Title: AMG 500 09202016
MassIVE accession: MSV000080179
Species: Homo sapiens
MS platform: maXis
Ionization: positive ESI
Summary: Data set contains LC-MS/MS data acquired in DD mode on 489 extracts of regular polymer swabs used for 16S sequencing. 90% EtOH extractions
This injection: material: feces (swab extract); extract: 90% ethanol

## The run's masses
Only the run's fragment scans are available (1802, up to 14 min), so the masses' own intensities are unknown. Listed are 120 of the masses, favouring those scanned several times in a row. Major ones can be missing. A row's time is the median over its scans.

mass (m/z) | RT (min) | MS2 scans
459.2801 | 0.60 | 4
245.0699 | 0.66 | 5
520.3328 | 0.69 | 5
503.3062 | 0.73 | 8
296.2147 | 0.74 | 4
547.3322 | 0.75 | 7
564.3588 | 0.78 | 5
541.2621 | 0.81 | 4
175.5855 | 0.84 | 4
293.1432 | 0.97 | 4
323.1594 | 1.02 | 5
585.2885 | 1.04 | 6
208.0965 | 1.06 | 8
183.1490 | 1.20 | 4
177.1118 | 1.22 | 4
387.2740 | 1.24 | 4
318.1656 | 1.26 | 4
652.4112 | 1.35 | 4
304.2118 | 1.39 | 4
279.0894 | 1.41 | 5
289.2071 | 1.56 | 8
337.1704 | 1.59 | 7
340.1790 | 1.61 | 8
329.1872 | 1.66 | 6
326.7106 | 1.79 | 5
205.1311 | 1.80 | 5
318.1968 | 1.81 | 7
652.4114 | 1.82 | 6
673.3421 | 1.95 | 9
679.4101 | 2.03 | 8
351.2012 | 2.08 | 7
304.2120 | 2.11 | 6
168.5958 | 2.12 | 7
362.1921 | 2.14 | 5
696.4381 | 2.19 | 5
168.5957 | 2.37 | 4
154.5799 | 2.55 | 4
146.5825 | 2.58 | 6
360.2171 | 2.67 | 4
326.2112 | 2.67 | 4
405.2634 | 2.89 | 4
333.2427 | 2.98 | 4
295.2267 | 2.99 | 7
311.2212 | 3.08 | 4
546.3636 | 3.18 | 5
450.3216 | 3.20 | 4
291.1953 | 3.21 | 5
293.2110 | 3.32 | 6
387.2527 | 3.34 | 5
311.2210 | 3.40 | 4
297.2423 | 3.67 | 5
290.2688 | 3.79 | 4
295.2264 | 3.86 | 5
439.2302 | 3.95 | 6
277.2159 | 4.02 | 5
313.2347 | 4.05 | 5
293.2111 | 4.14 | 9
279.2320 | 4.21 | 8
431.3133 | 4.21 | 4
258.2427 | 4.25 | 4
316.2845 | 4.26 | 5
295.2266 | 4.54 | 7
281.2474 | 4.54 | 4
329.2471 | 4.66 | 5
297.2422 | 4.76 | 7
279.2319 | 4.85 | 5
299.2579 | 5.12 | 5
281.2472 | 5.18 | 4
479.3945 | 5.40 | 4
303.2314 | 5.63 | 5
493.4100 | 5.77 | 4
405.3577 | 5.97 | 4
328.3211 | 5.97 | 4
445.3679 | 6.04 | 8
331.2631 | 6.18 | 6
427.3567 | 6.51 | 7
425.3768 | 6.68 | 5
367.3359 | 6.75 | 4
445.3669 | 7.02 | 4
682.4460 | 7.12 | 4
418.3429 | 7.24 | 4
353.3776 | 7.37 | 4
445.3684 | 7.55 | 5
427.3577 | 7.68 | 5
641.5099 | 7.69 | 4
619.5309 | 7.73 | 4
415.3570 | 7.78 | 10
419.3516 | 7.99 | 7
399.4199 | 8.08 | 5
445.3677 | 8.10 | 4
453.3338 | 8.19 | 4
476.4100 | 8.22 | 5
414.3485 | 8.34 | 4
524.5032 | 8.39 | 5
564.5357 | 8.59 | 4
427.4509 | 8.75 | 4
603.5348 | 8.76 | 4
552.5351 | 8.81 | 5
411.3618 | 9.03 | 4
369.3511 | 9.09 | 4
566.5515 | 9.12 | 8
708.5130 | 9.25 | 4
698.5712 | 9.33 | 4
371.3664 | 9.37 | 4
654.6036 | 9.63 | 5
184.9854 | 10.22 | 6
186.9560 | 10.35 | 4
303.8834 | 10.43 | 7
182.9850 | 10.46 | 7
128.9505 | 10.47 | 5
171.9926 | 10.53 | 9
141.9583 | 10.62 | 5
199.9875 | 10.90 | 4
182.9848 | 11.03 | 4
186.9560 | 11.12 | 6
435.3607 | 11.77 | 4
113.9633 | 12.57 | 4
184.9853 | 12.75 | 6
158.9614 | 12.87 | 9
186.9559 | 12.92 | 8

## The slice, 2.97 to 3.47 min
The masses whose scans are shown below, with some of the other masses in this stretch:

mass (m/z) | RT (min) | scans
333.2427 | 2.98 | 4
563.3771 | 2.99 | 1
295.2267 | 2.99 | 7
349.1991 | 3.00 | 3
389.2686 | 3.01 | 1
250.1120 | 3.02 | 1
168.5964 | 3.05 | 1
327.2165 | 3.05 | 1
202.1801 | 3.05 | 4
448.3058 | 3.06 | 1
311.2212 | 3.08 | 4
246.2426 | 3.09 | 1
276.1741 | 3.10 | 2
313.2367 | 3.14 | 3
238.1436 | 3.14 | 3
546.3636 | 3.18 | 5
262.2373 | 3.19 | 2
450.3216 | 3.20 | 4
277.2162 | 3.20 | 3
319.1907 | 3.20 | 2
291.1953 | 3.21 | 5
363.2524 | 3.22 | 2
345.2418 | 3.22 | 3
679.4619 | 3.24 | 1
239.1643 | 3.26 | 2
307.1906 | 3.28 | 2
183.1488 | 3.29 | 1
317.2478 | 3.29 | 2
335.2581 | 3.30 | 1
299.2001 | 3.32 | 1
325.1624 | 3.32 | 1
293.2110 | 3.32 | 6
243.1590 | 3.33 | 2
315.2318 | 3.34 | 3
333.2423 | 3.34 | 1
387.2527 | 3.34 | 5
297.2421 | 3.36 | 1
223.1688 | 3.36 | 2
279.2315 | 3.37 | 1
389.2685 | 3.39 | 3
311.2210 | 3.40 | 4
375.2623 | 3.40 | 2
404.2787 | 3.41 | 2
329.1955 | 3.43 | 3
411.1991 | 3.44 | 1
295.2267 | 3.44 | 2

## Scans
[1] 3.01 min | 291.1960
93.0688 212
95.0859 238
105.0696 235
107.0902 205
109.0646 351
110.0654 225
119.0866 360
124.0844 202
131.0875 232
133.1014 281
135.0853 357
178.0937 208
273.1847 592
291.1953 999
Best ion formula, uncertain: C18H27O3+. This scan alone may not settle the call. Some main peaks are unassigned, so the spectrum may be mixed.

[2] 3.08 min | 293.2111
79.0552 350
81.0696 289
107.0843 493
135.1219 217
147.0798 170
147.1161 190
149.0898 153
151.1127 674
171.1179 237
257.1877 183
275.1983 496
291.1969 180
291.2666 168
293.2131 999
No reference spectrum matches. No formula scored well. By mass alone: 147.1161 C11H15+, 81.0696 C6H9+.

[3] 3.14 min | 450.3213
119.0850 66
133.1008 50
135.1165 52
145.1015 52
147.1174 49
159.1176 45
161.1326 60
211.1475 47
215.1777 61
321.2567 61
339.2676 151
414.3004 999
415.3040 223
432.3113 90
Glycoursodeoxycholic acid, CC(CCC(=O)NCC(=O)O)C1CCC2C3C(O)CC4CC(O)CCC4(C)C3CCC12C or a close isomer (C26H43NO5, [M+H]+). Confidence 0.96. Class: Steroids and steroid derivatives.
Peaks: 119.0850: C9H11+; 133.1008: C10H13+; 135.1165: C10H15+; 145.1015: C11H13+; 147.1174: C11H15+; 161.1326: C12H17+; 211.1475: C16H19+; 321.2567: C24H33+; 339.2676: C24H35O+; 414.3004: C26H40NO3+ (2 H2O lost); 432.3113: C26H42NO4+ (H2O lost)

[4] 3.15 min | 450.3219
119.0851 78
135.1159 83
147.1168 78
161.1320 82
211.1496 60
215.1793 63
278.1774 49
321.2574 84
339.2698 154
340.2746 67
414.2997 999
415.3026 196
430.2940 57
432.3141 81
Glycoursodeoxycholic acid, CC(CCC(=O)NCC(=O)O)C1CCC2C3C(O)CC4CC(O)CCC4(C)C3CCC12C or a close isomer (C26H43NO5, [M+H]+). Confidence 0.95. Class: Steroids and steroid derivatives.
Peaks: 119.0851: C9H11+; 135.1159: C10H15+; 147.1168: C11H15+; 161.1320: C12H17+; 215.1793: C16H23+; 321.2574: C24H33+; 414.2997: C26H40NO3+ (2 H2O lost)

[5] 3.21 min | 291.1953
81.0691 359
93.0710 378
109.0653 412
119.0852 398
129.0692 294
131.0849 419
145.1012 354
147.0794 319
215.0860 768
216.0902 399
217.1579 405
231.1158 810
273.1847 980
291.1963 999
Composition C18H27O3+; not identified further. Confidence 1.00.
Peaks: 81.0691: C6H9+; 109.0653: C7H9O+; 119.0852: C9H11+; 129.0692: C10H9+; 131.0849: C10H11+; 145.1012: C11H13+; 147.0794: C10H11O+; 217.1579: C15H21O+ (C3H6O2 lost); 273.1847: C18H25O2+ (H2O lost); 291.1963: precursor

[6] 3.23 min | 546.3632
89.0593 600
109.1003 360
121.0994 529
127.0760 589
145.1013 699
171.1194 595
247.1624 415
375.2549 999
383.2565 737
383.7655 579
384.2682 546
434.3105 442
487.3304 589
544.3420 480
Best ion formula, uncertain: C28H52NO9+.

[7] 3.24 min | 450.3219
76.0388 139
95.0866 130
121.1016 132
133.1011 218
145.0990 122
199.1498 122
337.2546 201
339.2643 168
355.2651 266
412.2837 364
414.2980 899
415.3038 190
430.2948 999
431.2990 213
Composition C26H44NO5+; not identified further.

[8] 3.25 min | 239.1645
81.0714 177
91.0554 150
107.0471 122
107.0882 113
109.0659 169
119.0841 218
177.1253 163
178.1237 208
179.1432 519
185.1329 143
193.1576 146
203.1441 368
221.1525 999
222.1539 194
Composition C14H23O3+; not identified further.

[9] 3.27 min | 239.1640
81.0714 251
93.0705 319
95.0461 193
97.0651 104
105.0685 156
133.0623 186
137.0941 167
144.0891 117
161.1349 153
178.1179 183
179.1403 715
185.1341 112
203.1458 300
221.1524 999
Composition C14H23O3+; not identified further.

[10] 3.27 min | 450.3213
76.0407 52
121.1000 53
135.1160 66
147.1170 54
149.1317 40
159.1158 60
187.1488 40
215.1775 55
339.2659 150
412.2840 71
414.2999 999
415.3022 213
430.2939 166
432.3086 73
Glycoursodeoxycholic acid, CC(CCC(=O)NCC(=O)O)C1CCC2C3C(O)CC4CC(O)CCC4(C)C3CCC12C or a close isomer (C26H43NO5, [M+H]+). Confidence 0.94. Class: Steroids and steroid derivatives.
Peaks: 121.1000: C9H13+; 135.1160: C10H15+; 147.1170: C11H15+; 159.1158: C12H15+; 414.2999: C26H40NO3+ (2 H2O lost); 432.3086: C26H42NO4+ (H2O lost)

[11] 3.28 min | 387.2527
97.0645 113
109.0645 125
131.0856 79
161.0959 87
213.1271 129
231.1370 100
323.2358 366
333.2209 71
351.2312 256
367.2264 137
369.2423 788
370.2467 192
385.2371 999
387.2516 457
Composition C24H35O4+; not identified further. Confidence 0.99. Class: Steroids and steroid derivatives.
Peaks: 97.0645: C6H9O+; 109.0645: C7H9O+; 131.0856: C10H11+; 161.0959: C11H13O+; 213.1271: C15H17O+; 231.1370: C15H19O2+; 323.2358: C23H31O+ (CH2O2 + H2O lost); 333.2209: C24H29O+ (3 H2O lost); 351.2312: C24H31O2+ (2 H2O lost); 369.2423: C24H33O3+ (H2O lost); 387.2516: precursor

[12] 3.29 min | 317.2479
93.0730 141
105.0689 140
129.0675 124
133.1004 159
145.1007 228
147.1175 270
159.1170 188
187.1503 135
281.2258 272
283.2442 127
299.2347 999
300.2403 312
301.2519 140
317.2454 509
Composition C21H33O2+; not identified further.

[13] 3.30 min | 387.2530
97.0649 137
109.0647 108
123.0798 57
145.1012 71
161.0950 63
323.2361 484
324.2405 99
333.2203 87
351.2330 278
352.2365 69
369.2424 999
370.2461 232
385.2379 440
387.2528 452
Composition C24H35O4+; not identified further. Confidence 1.00. Class: Steroids and steroid derivatives.
Peaks: 97.0649: C6H9O+; 109.0647: C7H9O+; 123.0798: C8H11O+; 145.1012: C11H13+; 161.0950: C11H13O+; 323.2361: C23H31O+ (CH2O2 + H2O lost); 333.2203: C24H29O+ (3 H2O lost); 369.2424: C24H33O3+ (H2O lost); 387.2528: precursor

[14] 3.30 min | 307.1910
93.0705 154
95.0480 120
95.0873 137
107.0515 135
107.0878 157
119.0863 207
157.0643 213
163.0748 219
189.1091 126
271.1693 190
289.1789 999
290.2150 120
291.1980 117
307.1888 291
Best ion formula, uncertain: C18H27O4+. This scan alone may not settle the call. Confidence 0.73.
Peaks: 93.0705: C7H9+; 95.0480: C6H7O+; 119.0863: C9H11+; 157.0643: C11H9O+; 163.0748: C10H11O2+; 271.1693: C18H23O2+ (2 H2O lost); 289.1789: C18H25O3+ (H2O lost); 307.1888: precursor

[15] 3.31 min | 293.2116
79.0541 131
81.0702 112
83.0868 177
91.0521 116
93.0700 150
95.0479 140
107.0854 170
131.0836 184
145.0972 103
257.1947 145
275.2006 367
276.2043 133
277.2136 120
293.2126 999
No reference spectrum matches. No formula scored well. Precursor loses H2O to 275.2006. By mass alone: 107.0854 C8H11+, 93.0700 C7H9+, 81.0702 C6H9+, 79.0541 C6H7+.

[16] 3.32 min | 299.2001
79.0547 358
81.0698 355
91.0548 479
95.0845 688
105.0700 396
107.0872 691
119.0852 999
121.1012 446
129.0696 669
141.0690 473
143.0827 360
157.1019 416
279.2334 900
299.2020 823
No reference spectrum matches. No formula scored well. By mass alone: 141.0690 C11H9+, 129.0696 C10H9+, 121.1012 C9H13+, 119.0852 C9H11+, 105.0700 C8H9+, 81.0698 C6H9+.

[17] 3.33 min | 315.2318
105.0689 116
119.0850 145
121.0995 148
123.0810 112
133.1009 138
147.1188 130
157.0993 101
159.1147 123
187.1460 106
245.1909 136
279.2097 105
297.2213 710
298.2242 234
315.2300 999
Composition C21H31O2+; not identified further. Confidence 1.00.
Ranked candidates: 0.25 17alpha-hydroxypregnenolone, CC(=O)C1(O)CCC2C3CC=C4CC(O)CCC4(C)C3CCC21C as [M+H-H2O]+; 0.19 16-Dehydropregnenolone, CC(=O)C1=CCC2C3CC=C4CC(O)CCC4(C)C3CCC12C as [M+H]+; 0.14 21-Hydroxypregnenolone, CC12CCC(O)CC1=CCC1C2CCC2(C)C(C(=O)CO)CCC12 as [M+H-H2O]+; 0.42 not listed
Peaks: 105.0689: C8H9+; 119.0850: C9H11+; 123.0810: C8H11O+; 133.1009: C10H13+; 279.2097: C21H27+ (2 H2O lost); 297.2213: C21H29O+ (H2O lost); 315.2300: precursor

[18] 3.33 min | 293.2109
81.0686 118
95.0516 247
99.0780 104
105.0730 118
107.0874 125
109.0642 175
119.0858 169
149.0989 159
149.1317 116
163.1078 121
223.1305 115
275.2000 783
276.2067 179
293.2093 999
Composition C18H29O3+; not identified further.

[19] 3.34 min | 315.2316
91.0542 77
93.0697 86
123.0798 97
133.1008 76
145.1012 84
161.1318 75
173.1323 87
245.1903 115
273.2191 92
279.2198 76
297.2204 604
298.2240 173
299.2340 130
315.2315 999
Composition C21H31O2+; not identified further. Confidence 1.00. Class: Steroids and steroid derivatives.
Ranked candidates: 0.25 16-Dehydropregnenolone, CC(=O)C1=CCC2C3CC=C4CC(O)CCC4(C)C3CCC12C as [M+H]+; 0.11 Progesterone, CC(=O)C1CCC2C3CC=C4CC(=O)CCC4(C)C3CCC12C as [M+H]+; 0.10 17alpha-hydroxypregnenolone, CC(=O)C1(O)CCC2C3CC=C4CC(O)CCC4(C)C3CCC21C as [M+H-H2O]+; 0.05 C=C1CC2C3CC=C4CC(=O)CCC4(C)C3CCC2(C)C1(C)O as [M+H]+; 0.49 not listed
Peaks: 91.0542: C7H7+; 93.0697: C7H9+; 123.0798: C8H11O+; 133.1008: C10H13+; 145.1012: C11H13+; 161.1318: C12H17+; 173.1323: C13H17+; 245.1903: C17H25O+ (C4H6O lost); 297.2204: C21H29O+ (H2O lost); 315.2315: precursor

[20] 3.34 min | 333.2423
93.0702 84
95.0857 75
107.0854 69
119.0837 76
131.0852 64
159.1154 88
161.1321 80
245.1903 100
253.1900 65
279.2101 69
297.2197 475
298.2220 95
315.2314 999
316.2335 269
Level 3: related to the [M+H-2H2O]+ ion of 5beta-Bufol, CC(CCCC(C)(O)CO)C1CCC2C3C(O)CC4CC(O)CCC4(C)C3CC(O)C12C, with -C6H12 (-84.0939 Da). That gives C21H33O3+. The formula is firmer than the structure.
Peaks: 95.0857: C7H11+; 107.0854: C8H11+; 131.0852: C10H11+; 161.1321: C12H17+; 279.2101: C21H27+ (3 H2O lost); 297.2197: C21H29O+ (2 H2O lost); 315.2314: C21H31O2+ (H2O lost)

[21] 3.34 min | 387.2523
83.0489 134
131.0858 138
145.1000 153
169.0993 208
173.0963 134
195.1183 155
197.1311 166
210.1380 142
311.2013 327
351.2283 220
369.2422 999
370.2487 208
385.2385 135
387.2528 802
Composition C24H35O4+; not identified further. Confidence 0.99.
Ranked candidates for C24H34O4 [M+H]+: 0.05 12alpha-hydroxy-3-oxochola-4,6-dien-24-oate, CC(CCC(=O)O)C1CCC2C3C=CC4=CC(=O)CCC4(C)C3CC(O)C12C; 0.03 3,12-Dioxo-5beta-chol-14-en-24-oic Acid, CC(CCC(=O)O)C1CC=C2C3CCC4CC(=O)CCC4(C)C3CC(=O)C21C; 0.03 3,12-Dioxo-5beta-chol-8(14)-en-24-oic Acid, CC(CCC(=O)O)C1CCC2=C3CCC4CC(=O)CCC4(C)C3CC(=O)C21C; 0.89 not listed
Peaks: 83.0489: C5H7O+; 131.0858: C10H11+; 145.1000: C11H13+; 173.0963: C12H13O+; 369.2422: C24H33O3+ (H2O lost); 370.2487: C24H34O3+•; 387.2528: precursor

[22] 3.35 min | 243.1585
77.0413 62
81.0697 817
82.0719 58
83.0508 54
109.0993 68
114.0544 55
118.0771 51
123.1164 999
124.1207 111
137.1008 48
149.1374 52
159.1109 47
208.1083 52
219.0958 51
Ion C13H23O4+, likely [M+H]+ of C13H22O4; structure open. This scan alone may not settle the call. Confidence 0.88.
Peaks: 81.0697: C6H9+; 123.1164: C9H15+

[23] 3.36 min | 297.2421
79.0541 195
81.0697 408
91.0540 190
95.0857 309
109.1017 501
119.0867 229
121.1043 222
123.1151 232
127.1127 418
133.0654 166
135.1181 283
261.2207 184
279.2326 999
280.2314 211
Composition C18H33O3+; not identified further.

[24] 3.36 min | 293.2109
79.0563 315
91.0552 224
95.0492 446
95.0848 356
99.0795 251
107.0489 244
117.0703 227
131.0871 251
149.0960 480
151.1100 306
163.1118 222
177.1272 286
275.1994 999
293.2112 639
Composition C18H29O3+; not identified further. Confidence 1.00.
Peaks: 95.0492: C6H7O+; 95.0848: C7H11+; 99.0795: C6H11O+; 107.0489: C7H7O+; 117.0703: C9H9+; 149.0960: C10H13O+; 163.1118: C11H15O+; 177.1272: C12H17O+; 275.1994: C18H27O2+ (H2O lost); 293.2112: precursor

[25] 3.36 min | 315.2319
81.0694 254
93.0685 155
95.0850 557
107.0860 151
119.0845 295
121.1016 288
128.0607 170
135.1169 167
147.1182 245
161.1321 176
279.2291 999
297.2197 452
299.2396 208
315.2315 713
Best ion formula, uncertain: C21H31O2+.

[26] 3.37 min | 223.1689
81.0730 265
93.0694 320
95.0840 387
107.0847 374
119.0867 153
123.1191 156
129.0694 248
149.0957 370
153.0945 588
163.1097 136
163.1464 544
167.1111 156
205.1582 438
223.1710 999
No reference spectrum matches. No formula scored well. Precursor loses H2O to 205.1582. By mass alone: 149.0957 C10H13O+, 93.0694 C7H9+.

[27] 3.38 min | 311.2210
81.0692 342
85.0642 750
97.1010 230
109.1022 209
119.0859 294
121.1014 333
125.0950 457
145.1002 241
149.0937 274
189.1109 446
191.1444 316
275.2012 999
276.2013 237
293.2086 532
Composition C18H31O4+; not identified further.

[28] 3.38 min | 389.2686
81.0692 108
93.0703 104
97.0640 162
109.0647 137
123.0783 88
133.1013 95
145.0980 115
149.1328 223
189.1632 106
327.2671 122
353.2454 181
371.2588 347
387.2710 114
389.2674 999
Ion C24H37O4+, likely [M+H]+ of C24H36O4; structure open.

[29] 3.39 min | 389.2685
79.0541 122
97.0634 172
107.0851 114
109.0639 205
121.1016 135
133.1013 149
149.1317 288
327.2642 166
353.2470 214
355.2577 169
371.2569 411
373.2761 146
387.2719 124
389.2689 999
Composition C24H37O4+; not identified further.

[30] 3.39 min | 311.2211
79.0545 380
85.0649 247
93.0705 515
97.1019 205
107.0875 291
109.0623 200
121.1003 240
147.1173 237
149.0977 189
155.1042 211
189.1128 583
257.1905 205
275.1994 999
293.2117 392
Ion C18H31O4+, likely [M+H]+ of C18H30O4; structure open. Confidence 0.79.
Peaks: 79.0545: C6H7+; 85.0649: C5H9O+; 93.0705: C7H9+; 97.1019: C7H13+; 121.1003: C9H13+; 147.1173: C11H15+; 257.1905: C18H25O+ (3 H2O lost); 275.1994: C18H27O2+ (2 H2O lost)

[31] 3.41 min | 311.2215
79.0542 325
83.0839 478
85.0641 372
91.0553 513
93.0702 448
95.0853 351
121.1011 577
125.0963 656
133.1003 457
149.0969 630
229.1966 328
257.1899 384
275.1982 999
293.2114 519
Composition C18H31O4+; not identified further.

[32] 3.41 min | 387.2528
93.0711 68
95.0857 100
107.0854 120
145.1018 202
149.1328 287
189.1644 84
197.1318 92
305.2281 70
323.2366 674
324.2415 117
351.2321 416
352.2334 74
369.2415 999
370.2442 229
Composition C24H35O4+; not identified further. Confidence 0.99. Class: Steroids and steroid derivatives.
Peaks: 95.0857: C7H11+; 107.0854: C8H11+; 145.1018: C11H13+; 149.1328: C11H17+; 189.1644: C14H21+; 197.1318: C15H17+; 323.2366: C23H31O+ (CH2O2 + H2O lost); 351.2321: C24H31O2+ (2 H2O lost); 369.2415: C24H33O3+ (H2O lost)

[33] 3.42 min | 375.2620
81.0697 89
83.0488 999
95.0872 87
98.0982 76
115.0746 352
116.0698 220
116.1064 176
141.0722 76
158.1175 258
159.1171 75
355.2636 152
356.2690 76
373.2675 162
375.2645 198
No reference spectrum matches. No formula scored well. By mass alone: 159.1171 C12H15+, 158.1175 C8H16NO2+, 116.1064 C6H14NO+, 83.0488 C5H7O+, 81.0697 C6H9+.

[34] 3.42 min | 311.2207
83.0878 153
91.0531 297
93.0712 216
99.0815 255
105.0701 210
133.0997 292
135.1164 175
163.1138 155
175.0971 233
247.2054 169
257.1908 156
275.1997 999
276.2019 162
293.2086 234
Composition C18H31O4+; not identified further. Confidence 0.97.
Peaks: 91.0531: C7H7+; 105.0701: C8H9+; 135.1164: C10H15+; 175.0971: C8H15O4+; 247.2054: C17H27O+ (CH2O2 + H2O lost); 275.1997: C18H27O2+ (2 H2O lost)

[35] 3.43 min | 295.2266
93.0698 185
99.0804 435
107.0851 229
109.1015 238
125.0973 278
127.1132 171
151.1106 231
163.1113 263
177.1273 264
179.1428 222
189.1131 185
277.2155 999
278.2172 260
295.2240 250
Composition C18H31O3+; not identified further. Confidence 1.00.
Peaks: 93.0698: C7H9+; 99.0804: C6H11O+; 107.0851: C8H11+; 109.1015: C8H13+; 151.1106: C10H15O+; 163.1113: C11H15O+; 177.1273: C12H17O+; 179.1428: C12H19O+; 277.2155: C18H29O2+ (H2O lost); 295.2240: precursor

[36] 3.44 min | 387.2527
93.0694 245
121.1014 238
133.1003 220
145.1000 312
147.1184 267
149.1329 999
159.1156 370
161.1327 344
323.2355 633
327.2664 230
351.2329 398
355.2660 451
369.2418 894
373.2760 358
Composition C24H35O4+; not identified further. Confidence 0.99. Class: Steroids and steroid derivatives.
Peaks: 93.0694: C7H9+; 121.1014: C9H13+; 133.1003: C10H13+; 145.1000: C11H13+; 149.1329: C11H17+; 159.1156: C12H15+; 161.1327: C12H17+; 323.2355: C23H31O+ (CH2O2 + H2O lost); 369.2418: C24H33O3+ (H2O lost)

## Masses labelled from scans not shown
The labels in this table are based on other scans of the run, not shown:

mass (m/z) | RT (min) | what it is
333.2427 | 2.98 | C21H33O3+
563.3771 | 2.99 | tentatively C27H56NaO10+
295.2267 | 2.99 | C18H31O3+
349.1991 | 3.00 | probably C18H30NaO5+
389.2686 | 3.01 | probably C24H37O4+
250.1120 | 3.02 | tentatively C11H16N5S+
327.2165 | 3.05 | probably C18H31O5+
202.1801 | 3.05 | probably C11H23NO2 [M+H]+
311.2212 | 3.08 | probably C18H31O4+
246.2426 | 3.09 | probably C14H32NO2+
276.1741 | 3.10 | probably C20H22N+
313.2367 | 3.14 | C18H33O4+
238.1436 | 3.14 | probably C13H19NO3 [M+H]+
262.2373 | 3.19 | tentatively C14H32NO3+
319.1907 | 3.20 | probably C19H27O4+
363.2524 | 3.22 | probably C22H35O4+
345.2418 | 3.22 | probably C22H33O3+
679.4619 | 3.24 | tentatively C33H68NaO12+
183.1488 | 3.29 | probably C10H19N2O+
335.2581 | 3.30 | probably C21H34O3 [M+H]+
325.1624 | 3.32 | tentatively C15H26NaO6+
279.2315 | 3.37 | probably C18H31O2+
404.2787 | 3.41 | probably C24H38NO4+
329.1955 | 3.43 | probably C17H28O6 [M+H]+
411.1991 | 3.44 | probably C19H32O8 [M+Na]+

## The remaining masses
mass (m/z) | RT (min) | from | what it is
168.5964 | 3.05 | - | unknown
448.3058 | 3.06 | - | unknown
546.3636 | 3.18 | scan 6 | tentatively C28H52NO9+
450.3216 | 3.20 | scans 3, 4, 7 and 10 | Glycoursodeoxycholic acid or an isomer, C26H43NO5 [M+H]+
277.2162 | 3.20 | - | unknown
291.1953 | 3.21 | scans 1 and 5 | tentatively C18H27O3+ (the spectrum may be mixed)
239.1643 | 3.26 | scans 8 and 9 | probably C14H23O3+
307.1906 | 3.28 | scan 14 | tentatively C18H27O4+
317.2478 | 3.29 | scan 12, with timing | probably [M+H-H2O]+ of the molecule that gives 335.2581 (C21H34O3)
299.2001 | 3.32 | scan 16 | unknown
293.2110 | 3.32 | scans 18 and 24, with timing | probably [M+H-H2O]+ of the molecule that gives 311.2210 (C18H30O4)
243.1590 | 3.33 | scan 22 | probably C13H22O4 [M+H]+
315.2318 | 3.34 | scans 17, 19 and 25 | C21H31O2+
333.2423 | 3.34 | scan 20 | C21H33O3+
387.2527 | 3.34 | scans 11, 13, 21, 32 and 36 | C24H35O4+
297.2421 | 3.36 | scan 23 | probably C18H33O3+
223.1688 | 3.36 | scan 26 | unknown
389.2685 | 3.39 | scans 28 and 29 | probably C24H36O4 [M+H]+
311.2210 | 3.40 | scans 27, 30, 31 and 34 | probably C18H30O4 [M+H]+
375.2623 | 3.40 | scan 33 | unknown
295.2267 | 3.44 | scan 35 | C18H31O3+

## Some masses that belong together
- At 3.30 min, 2 masses probably come from one molecule, C21H34O3: 335.2581 [M+H]+ and 317.2478 [M+H-H2O]+.
- At 3.40 min, 2 masses probably come from one molecule, C18H30O4: 311.2210 [M+H]+ and 293.2110 [M+H-H2O]+.